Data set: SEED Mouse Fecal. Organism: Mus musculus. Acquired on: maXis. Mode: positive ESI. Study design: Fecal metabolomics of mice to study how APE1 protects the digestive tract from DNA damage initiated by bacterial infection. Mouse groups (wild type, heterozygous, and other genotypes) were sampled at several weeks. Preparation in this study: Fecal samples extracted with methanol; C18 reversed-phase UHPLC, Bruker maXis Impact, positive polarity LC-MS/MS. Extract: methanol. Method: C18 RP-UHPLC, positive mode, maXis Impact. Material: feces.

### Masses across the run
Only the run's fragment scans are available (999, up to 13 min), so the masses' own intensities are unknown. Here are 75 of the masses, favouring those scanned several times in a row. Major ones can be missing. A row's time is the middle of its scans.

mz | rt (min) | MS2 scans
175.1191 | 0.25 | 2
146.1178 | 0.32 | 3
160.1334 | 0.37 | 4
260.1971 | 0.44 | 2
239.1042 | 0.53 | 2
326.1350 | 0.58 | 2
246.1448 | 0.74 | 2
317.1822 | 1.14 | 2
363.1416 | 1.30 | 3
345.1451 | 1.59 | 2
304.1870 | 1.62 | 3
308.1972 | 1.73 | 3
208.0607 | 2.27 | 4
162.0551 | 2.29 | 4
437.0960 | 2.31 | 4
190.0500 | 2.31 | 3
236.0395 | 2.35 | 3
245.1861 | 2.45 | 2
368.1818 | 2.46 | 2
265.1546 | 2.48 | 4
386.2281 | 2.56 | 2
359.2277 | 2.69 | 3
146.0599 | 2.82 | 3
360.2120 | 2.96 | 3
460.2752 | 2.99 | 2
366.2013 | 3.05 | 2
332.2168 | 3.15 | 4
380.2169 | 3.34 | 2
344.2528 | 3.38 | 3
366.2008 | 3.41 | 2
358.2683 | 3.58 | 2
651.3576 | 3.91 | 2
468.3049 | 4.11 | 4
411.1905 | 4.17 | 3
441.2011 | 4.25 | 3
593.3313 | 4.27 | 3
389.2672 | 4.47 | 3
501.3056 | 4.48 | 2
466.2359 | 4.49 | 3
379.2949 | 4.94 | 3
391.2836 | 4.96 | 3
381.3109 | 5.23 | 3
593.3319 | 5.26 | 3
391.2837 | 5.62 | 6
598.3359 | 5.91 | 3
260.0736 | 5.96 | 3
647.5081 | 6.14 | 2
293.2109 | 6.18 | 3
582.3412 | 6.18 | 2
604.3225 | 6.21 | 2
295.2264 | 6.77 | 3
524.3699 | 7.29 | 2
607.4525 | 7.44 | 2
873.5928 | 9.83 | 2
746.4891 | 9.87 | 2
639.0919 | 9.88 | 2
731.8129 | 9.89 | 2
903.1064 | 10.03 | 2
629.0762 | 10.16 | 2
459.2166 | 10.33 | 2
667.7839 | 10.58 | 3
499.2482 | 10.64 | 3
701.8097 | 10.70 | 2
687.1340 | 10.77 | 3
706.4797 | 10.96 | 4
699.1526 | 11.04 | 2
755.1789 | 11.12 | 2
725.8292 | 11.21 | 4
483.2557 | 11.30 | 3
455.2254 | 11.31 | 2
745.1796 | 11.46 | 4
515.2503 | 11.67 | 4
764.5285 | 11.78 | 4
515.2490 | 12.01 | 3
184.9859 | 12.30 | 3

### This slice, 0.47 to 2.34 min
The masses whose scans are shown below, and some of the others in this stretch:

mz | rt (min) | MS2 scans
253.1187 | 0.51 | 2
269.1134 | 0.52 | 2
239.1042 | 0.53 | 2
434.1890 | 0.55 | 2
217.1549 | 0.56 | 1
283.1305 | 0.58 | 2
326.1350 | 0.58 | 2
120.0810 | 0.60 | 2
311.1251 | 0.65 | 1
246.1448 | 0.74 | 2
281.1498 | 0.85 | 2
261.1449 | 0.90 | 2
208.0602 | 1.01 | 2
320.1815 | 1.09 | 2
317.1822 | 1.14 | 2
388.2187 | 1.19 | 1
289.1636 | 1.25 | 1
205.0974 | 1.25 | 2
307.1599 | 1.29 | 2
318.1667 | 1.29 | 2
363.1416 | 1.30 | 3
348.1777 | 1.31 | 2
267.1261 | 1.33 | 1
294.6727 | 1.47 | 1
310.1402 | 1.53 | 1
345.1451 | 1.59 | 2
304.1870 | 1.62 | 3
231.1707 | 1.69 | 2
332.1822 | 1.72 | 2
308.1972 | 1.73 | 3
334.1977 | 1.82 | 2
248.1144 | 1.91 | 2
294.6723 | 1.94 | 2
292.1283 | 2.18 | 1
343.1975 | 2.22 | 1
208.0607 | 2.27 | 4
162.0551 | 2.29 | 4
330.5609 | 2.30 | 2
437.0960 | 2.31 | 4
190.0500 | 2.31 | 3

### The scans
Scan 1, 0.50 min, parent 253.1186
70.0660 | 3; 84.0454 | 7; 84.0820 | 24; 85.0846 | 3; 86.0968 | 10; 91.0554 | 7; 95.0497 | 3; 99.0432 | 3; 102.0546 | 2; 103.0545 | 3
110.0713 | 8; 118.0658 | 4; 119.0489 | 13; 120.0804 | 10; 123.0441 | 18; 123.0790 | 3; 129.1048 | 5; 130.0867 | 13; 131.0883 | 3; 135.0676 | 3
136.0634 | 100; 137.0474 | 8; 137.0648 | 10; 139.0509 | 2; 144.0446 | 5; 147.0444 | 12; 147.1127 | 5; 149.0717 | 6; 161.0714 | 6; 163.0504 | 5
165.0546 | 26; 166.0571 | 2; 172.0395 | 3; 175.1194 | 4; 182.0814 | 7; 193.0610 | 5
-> Ion C12H17N2O4+, likely [M+H]+ of C12H16N2O4; structure open. Confidence 0.86.
Assigned peaks: 86.0968: C5H12N+ loss of C7H5NO4; 119.0489: C8H7O+ loss of C4H10N2O3; 120.0804: C8H10N+ loss of C4H7NO4; 123.0441: C7H7O2+ loss of C5H10N2O2; 130.0867: C6H12NO2+ loss of C6H5NO2; 136.0634: C7H8N2O+•; 144.0446: C9H6NO+; 147.0444: C9H7O2+ loss of C3H10N2O2; 149.0717: C8H9N2O+ loss of C4H8O3; 161.0714: C9H9N2O+ loss of C3H8O3; 163.0504: C8H7N2O2+ loss of C4H10O2; 165.0546: C9H9O3+ loss of C3H8N2O; 182.0814: C9H12NO3+ loss of C3H5NO; 193.0610: C9H9N2O3+ loss of C3H8O
Candidates for C12H16N2O4 [M+H]+, with the chance of each: 30% CC(N)C(=O)NC(Cc1ccc(O)cc1)C(=O)O; 5% H-Beta-Ala-Tyr-OH, NCCC(=O)NC(Cc1ccc(O)cc1)C(=O)O; 65% something else

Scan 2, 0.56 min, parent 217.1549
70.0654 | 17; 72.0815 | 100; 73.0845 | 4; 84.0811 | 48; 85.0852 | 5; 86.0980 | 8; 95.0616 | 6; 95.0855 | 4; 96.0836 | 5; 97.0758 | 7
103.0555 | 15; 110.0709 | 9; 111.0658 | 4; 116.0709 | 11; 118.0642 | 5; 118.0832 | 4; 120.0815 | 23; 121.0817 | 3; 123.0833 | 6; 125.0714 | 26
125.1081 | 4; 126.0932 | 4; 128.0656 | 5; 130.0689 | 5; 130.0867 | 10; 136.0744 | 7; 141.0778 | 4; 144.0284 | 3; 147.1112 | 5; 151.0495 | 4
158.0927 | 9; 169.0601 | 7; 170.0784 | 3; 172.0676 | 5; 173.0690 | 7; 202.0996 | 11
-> Best ion formula, uncertain: C10H21N2O3+. A better scan would help confirm this. Confidence 0.87.
Assigned peaks: 70.0654: C4H8N+ loss of C6H13NO3; 72.0815: C4H10N+ loss of C6H11NO3; 84.0811: C5H10N+ loss of C5H11NO3; 95.0855: C7H11+ loss of C3H10N2O3; 97.0758: C5H9N2+ loss of C5H12O3; 116.0709: C5H10NO2+ loss of C5H11NO; 118.0642: C8H8N+; 120.0815: C8H10N+; 125.1081: C7H13N2+ loss of C3H8O3; 130.0867: C6H12NO2+ loss of C4H9NO

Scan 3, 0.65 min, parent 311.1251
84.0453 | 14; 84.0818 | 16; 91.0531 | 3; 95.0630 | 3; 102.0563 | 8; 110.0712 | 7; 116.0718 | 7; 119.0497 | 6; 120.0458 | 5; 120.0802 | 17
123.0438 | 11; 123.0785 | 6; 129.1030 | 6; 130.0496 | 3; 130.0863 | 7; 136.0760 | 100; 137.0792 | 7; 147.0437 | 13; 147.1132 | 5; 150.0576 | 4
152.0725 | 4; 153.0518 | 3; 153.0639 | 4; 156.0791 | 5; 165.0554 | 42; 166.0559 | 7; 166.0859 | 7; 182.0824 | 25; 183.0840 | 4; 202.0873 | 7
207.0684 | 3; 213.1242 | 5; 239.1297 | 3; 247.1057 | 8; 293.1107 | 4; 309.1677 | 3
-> Neutral losses: C5H7NO3 to 182.0824. Low-mass fragments fit 147.1132 C6H15N2O2+, 136.0760 C8H10NO+, 130.0863 C6H12NO2+, 123.0438 C7H7O2+, 120.0802 C8H10N+, 110.0712 C5H8N3+. Commonly read as 136.0760 (tyrosine immonium), 120.0802 (phenylalanine immonium), though other structures fit. Formula: undetermined. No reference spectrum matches.

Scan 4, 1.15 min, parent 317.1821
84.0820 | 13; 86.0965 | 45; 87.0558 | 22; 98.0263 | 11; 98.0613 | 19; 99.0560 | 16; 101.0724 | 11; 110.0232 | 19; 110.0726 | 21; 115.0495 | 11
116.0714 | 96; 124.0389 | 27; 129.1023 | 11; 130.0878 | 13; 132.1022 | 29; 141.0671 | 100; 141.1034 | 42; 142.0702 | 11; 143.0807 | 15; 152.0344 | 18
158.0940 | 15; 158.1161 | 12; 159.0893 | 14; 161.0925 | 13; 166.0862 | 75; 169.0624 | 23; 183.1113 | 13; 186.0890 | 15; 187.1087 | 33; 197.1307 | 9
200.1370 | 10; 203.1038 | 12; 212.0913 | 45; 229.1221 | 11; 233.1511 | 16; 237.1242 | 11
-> Ion C13H25N4O5+, likely [M+H]+ of C13H24N4O5; structure open. Confidence 0.89.
Assigned peaks: 86.0965: C5H12N+; 87.0558: C3H7N2O+; 99.0560: C4H7N2O+; 110.0232: C5H4NO2+; 115.0495: C4H7N2O2+; 116.0714: C5H10NO2+; 124.0389: C6H6NO2+ loss of C7H19N3O3; 129.1023: C6H13N2O+ loss of C7H12N2O4; 132.1022: C6H14NO2+ loss of C7H11N3O3; 143.0807: C6H11N2O2+ loss of C7H14N2O3; 152.0344: C7H6NO3+; 161.0925: C6H13N2O3+ loss of C7H12N2O2; 166.0862: C9H12NO2+ loss of C4H13N3O3; 169.0624: C10H7N3+•; 212.0913: C10H14NO4+ loss of C3H11N3O; 237.1242: C12H17N2O3+
Candidates for C13H24N4O5 [M+H]+, with the chance of each: 10% Ala-Asn-Ile, CCC(C)C(NC(=O)C(CC(N)=O)NC(=O)C(C)N)C(=O)O; 4% Ala-Asn-Leu, CC(C)CC(NC(=O)C(CC(N)=O)NC(=O)C(C)N)C(=O)O; 86% something else

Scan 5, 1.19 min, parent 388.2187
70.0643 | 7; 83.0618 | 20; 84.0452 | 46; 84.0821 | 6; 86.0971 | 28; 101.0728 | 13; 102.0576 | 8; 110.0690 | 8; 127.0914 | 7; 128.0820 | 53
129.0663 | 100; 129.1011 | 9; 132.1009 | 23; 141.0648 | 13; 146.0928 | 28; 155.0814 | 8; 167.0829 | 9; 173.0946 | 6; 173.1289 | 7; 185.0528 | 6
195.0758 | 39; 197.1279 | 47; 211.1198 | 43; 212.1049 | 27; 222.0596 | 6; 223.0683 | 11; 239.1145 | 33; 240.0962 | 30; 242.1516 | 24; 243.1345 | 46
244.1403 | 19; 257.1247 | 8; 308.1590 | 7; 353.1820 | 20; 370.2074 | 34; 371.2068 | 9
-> Ion C16H30N5O6+, likely [M+H]+ of C16H29N5O6; structure open. Confidence 0.97.
Assigned peaks: 70.0643: C4H8N+; 84.0452: C4H6NO+; 86.0971: C5H12N+; 128.0820: C5H10N3O+; 129.0663: C5H9N2O2+; 132.1009: C6H14NO2+; 146.0928: C5H12N3O2+; 155.0814: C7H11N2O2+; 173.1289: C8H17N2O2+; 195.0758: C9H11N2O3+ loss of C7H19N3O3; 197.1279: C10H17N2O2+ loss of C6H13N3O4; 239.1145: C10H15N4O3+ loss of C6H15NO3; 243.1345: C11H19N2O4+ loss of C5H11N3O2; 257.1247: C10H17N4O4+ loss of C6H13NO2; 308.1590: C15H22N3O4+; 353.1820: C16H25N4O5+ loss of H2O + NH3; 370.2074: C16H28N5O5+ loss of H2O
Candidates for C16H29N5O6 [M+H]+, with the chance of each: 28% Gln-Gln-Leu, CC(C)CC(NC(=O)C(CCC(N)=O)NC(=O)C(N)CCC(N)=O)C(=O)O; 15% Gln-Gln-Ile, CCC(C)C(NC(=O)C(CCC(N)=O)NC(=O)C(N)CCC(N)=O)C(=O)O; 57% something else

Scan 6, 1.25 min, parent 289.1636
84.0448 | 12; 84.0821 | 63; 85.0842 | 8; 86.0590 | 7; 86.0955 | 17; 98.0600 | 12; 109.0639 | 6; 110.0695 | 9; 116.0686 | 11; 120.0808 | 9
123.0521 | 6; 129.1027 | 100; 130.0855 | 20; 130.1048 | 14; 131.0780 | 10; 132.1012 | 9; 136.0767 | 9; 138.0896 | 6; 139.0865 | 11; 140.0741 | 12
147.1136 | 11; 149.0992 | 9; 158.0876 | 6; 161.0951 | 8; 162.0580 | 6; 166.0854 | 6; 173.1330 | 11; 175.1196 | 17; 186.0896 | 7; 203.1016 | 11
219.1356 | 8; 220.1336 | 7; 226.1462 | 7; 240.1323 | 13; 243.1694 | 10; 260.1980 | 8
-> Low-mass fragments fit 173.1330 C13H17+, 139.0865 C7H11N2O+, 129.1027 C6H13N2O+, 120.0808 C8H10N+, 98.0600 C5H8NO+, 84.0448 C4H6NO+. Formula: undetermined. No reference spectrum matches.

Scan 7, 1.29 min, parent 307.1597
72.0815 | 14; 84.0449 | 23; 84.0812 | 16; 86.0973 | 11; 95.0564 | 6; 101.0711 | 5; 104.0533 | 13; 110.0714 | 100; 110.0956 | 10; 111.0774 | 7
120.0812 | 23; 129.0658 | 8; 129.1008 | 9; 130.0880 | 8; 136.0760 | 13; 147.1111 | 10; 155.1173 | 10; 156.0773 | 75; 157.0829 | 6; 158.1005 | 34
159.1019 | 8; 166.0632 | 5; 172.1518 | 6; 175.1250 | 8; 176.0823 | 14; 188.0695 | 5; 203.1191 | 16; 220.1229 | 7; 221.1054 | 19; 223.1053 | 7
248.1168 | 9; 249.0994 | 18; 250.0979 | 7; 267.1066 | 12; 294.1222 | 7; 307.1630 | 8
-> Low-mass fragments fit 136.0760 C8H10NO+, 129.0658 C5H9N2O2+, 120.0812 C8H10N+, 110.0714 C5H8N3+, 101.0711 C4H9N2O+, 84.0812 C5H10N+, 84.0449 C4H6NO+, 72.0815 C4H10N+. Commonly read as 120.0812 (phenylalanine immonium), 110.0714 (histidine immonium), 84.0812 (lysine or pipecolate immonium), though other structures fit. Formula: undetermined. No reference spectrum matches.

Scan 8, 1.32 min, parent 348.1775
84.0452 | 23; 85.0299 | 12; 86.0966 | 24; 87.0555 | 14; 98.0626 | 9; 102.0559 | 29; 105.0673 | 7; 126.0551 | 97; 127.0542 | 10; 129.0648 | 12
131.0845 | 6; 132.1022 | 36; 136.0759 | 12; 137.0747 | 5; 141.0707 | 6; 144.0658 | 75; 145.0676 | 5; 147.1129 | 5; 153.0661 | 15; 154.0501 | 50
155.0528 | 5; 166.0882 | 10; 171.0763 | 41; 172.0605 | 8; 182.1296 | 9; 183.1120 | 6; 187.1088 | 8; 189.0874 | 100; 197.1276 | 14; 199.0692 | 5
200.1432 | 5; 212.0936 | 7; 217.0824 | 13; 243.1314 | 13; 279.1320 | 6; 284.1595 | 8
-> Ion C14H26N3O7+, likely [M+H]+ of C14H25N3O7; structure open. Confidence 0.97.
Assigned peaks: 84.0452: C4H6NO+; 86.0966: C5H12N+; 87.0555: C3H7N2O+; 126.0551: C6H8NO2+; 127.0542: C10H7+; 131.0845: C10H11+; 132.1022: C6H14NO2+; 136.0759: C8H10NO+; 141.0707: C11H9+; 144.0658: C6H10NO3+; 147.1129: C6H15N2O2+; 153.0661: C7H9N2O2+ loss of C7H17NO5; 154.0501: C7H8NO3+ loss of C7H18N2O4; 171.0763: C7H11N2O3+ loss of C7H15NO4; 172.0605: C7H10NO4+ loss of C7H16N2O3; 182.1296: C9H16N3O+ loss of C5H10O6; 183.1120: C9H15N2O2+ loss of C5H11NO5; 189.0874: C7H13N2O4+ loss of C7H13NO3; 197.1276: C10H17N2O2+ loss of C4H9NO5; 217.0824: C8H13N2O5+ loss of C6H13NO2; 284.1595: C13H22N3O4+ loss of CH2O2 + H2O
Candidates for C14H25N3O7 [M+H]+, with the chance of each: 12% Ser-Glu-Leu, CC(C)CC(NC(=O)C(CCC(=O)O)NC(=O)C(N)CO)C(=O)O; 10% Ser-Glu-Ile, CCC(C)C(NC(=O)C(CCC(=O)O)NC(=O)C(N)CO)C(=O)O; 78% something else

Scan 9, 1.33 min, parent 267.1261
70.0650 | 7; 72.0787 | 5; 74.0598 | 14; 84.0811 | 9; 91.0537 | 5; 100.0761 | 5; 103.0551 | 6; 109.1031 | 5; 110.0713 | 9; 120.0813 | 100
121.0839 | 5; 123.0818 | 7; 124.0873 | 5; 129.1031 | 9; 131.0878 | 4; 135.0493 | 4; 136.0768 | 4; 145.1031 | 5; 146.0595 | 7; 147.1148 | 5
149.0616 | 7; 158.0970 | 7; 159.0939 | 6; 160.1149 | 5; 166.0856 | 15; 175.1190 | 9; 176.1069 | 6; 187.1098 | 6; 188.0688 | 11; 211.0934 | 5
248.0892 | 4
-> Low-mass fragments fit 158.0970 C11H12N+, 120.0813 C8H10N+, 110.0713 C5H8N3+, 84.0811 C5H10N+, 74.0598 C3H8NO+, 70.0650 C4H8N+. Commonly read as 120.0813 (phenylalanine immonium), though other structures fit. Formula: undetermined. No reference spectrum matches.

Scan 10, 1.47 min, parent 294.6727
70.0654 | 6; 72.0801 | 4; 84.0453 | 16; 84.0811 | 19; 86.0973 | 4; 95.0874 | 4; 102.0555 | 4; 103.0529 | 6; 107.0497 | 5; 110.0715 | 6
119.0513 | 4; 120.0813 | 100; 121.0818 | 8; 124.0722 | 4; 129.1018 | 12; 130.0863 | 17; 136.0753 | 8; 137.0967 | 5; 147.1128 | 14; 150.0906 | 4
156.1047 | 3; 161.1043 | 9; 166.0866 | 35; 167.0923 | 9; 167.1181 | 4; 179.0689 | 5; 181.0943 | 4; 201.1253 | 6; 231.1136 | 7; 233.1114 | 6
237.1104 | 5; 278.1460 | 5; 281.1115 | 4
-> Low-mass fragments fit 84.0811 C5H10N+, 70.0654 C4H8N+. Commonly read as 84.0811 (lysine or pipecolate immonium), though other structures fit. Formula: undetermined. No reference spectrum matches.

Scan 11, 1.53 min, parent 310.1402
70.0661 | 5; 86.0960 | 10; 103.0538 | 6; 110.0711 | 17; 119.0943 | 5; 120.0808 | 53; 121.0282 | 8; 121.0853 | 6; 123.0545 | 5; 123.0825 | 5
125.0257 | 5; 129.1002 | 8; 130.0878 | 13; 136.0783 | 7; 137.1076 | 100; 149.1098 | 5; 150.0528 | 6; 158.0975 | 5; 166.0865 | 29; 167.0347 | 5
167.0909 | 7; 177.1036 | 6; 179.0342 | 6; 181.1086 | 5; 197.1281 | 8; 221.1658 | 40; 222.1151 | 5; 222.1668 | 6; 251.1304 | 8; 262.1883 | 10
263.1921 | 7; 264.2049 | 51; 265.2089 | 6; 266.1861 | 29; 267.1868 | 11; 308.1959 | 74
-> Low-mass fragments fit 166.0865 C9H12NO2+, 137.1076 C8H13N2+, 120.0808 C8H10N+, 110.0711 C5H8N3+, 103.0538 C8H7+, 86.0960 C5H12N+. Commonly read as 120.0808 (phenylalanine immonium), 110.0711 (histidine immonium), though other structures fit. Formula: undetermined. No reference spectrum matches.

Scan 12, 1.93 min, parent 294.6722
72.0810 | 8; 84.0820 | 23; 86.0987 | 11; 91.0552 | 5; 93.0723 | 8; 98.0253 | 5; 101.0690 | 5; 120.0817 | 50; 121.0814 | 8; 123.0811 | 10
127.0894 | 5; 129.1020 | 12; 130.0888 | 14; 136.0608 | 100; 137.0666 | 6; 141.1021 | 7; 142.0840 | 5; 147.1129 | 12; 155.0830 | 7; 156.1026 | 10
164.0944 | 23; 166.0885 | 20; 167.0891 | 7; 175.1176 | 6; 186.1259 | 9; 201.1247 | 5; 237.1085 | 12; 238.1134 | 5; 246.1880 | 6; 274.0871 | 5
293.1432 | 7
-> Low-mass fragments fit 72.0810 C4H10N+. Formula: undetermined. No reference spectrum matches.

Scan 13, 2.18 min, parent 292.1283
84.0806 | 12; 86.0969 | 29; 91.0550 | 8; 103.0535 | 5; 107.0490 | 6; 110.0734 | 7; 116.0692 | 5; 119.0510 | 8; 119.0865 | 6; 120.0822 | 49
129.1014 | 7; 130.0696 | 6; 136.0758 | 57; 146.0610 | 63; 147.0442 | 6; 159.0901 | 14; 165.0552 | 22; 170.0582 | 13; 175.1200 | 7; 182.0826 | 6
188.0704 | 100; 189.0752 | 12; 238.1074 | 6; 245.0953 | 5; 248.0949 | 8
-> Ion formula C14H18N3O4+; adduct and structure open. Confidence 0.96. Class: Carboxylic acids and derivatives. A better scan would help confirm this.
Assigned peaks: 84.0806: C5H10N+; 86.0969: C5H12N+; 91.0550: C7H7+; 103.0535: C8H7+ loss of C6H11N3O4; 107.0490: C7H7O+ loss of C7H11N3O3; 129.1014: C6H13N2O+ loss of C8H5NO3; 136.0758: C8H10NO+ loss of C6H8N2O3; 146.0610: C9H8NO+ loss of C5H10N2O3; 147.0442: C9H7O2+ loss of C5H11N3O2; 165.0552: C9H9O3+ loss of C5H9N3O; 170.0582: C8H10O4+•; 188.0704: C11H10NO2+ loss of C3H8N2O2; 238.1074: C12H16NO4+ loss of C2H2N2

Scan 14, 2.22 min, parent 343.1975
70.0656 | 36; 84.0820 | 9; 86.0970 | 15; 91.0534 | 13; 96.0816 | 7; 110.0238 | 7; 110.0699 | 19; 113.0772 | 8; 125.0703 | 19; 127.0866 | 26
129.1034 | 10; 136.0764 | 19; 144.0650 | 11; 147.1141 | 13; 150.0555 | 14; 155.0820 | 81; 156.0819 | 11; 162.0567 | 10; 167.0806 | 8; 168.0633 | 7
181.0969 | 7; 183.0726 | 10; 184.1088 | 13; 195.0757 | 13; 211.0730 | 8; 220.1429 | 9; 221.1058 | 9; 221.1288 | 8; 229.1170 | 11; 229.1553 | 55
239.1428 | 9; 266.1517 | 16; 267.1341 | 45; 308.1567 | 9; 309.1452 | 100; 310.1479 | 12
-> Ion C15H27N4O5+, likely [M+H]+ of C15H26N4O5; structure open. Confidence 0.94.
Assigned peaks: 70.0656: C4H8N+; 86.0970: C5H12N+; 91.0534: C7H7+; 96.0816: C6H10N+; 110.0238: C5H4NO2+; 125.0703: C6H9N2O+; 127.0866: C6H11N2O+; 136.0764: C8H10NO+; 144.0650: C6H10NO3+ loss of C9H17N3O2; 150.0555: C8H8NO2+ loss of C7H19N3O3; 155.0820: C7H11N2O2+ loss of C8H16N2O3; 167.0806: C8H11N2O2+ loss of C7H16N2O3; 181.0969: C9H13N2O2+ loss of C6H14N2O3; 184.1088: C8H14N3O2+ loss of C7H13NO3; 195.0757: C9H11N2O3+ loss of C6H16N2O2; 221.1288: C12H17N2O2+ loss of C3H10N2O3; 229.1553: C11H21N2O3+ loss of C4H6N2O2; 267.1341: C13H19N2O4+ loss of C2H8N2O

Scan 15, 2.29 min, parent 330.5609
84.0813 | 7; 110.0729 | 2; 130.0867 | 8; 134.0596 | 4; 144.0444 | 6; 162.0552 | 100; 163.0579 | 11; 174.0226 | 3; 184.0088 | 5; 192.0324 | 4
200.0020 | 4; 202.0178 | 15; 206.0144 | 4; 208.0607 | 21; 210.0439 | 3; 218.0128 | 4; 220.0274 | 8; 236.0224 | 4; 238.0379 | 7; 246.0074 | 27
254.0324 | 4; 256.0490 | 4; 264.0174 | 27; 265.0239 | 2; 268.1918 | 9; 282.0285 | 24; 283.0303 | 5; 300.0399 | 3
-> Low-mass fragments fit 130.0867 C6H12NO2+, 84.0813 C5H10N+. Formula: undetermined. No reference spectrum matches.

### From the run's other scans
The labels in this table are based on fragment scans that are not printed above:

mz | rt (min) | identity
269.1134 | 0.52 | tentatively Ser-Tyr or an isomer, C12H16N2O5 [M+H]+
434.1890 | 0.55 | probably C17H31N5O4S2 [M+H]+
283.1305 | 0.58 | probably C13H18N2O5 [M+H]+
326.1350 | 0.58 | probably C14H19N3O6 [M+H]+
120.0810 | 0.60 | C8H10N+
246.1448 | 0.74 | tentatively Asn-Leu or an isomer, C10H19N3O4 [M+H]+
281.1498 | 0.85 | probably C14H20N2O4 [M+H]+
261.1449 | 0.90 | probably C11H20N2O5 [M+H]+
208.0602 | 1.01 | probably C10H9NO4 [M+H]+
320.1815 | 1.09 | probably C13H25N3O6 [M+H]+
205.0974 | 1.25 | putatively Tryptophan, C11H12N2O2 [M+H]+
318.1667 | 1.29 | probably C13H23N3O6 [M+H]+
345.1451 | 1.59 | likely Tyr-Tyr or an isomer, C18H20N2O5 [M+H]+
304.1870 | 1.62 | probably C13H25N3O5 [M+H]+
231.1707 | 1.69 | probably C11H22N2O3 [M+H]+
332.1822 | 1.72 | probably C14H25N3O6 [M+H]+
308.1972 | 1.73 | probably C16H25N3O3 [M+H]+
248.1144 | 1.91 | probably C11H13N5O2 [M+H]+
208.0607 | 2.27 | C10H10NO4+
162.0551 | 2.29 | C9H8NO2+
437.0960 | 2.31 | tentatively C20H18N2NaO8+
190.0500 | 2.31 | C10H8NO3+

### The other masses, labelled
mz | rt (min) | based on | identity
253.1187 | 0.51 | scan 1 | probably C12H16N2O4 [M+H]+
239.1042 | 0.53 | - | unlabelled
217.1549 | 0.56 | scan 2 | tentatively C10H21N2O3+
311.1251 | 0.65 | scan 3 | unlabelled
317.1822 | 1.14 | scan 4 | probably C13H24N4O5 [M+H]+
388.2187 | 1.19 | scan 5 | probably C16H29N5O6 [M+H]+
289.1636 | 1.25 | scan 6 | unlabelled
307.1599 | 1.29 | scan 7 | unlabelled
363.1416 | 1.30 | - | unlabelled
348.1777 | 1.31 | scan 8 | probably C14H25N3O7 [M+H]+
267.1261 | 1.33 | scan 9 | unlabelled
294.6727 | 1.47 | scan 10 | unlabelled
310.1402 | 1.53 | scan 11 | unlabelled
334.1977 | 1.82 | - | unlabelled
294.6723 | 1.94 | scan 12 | unlabelled
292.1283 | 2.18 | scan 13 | probably C14H18N3O4+
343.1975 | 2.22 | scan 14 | probably C15H26N4O5 [M+H]+
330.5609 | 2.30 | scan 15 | unlabelled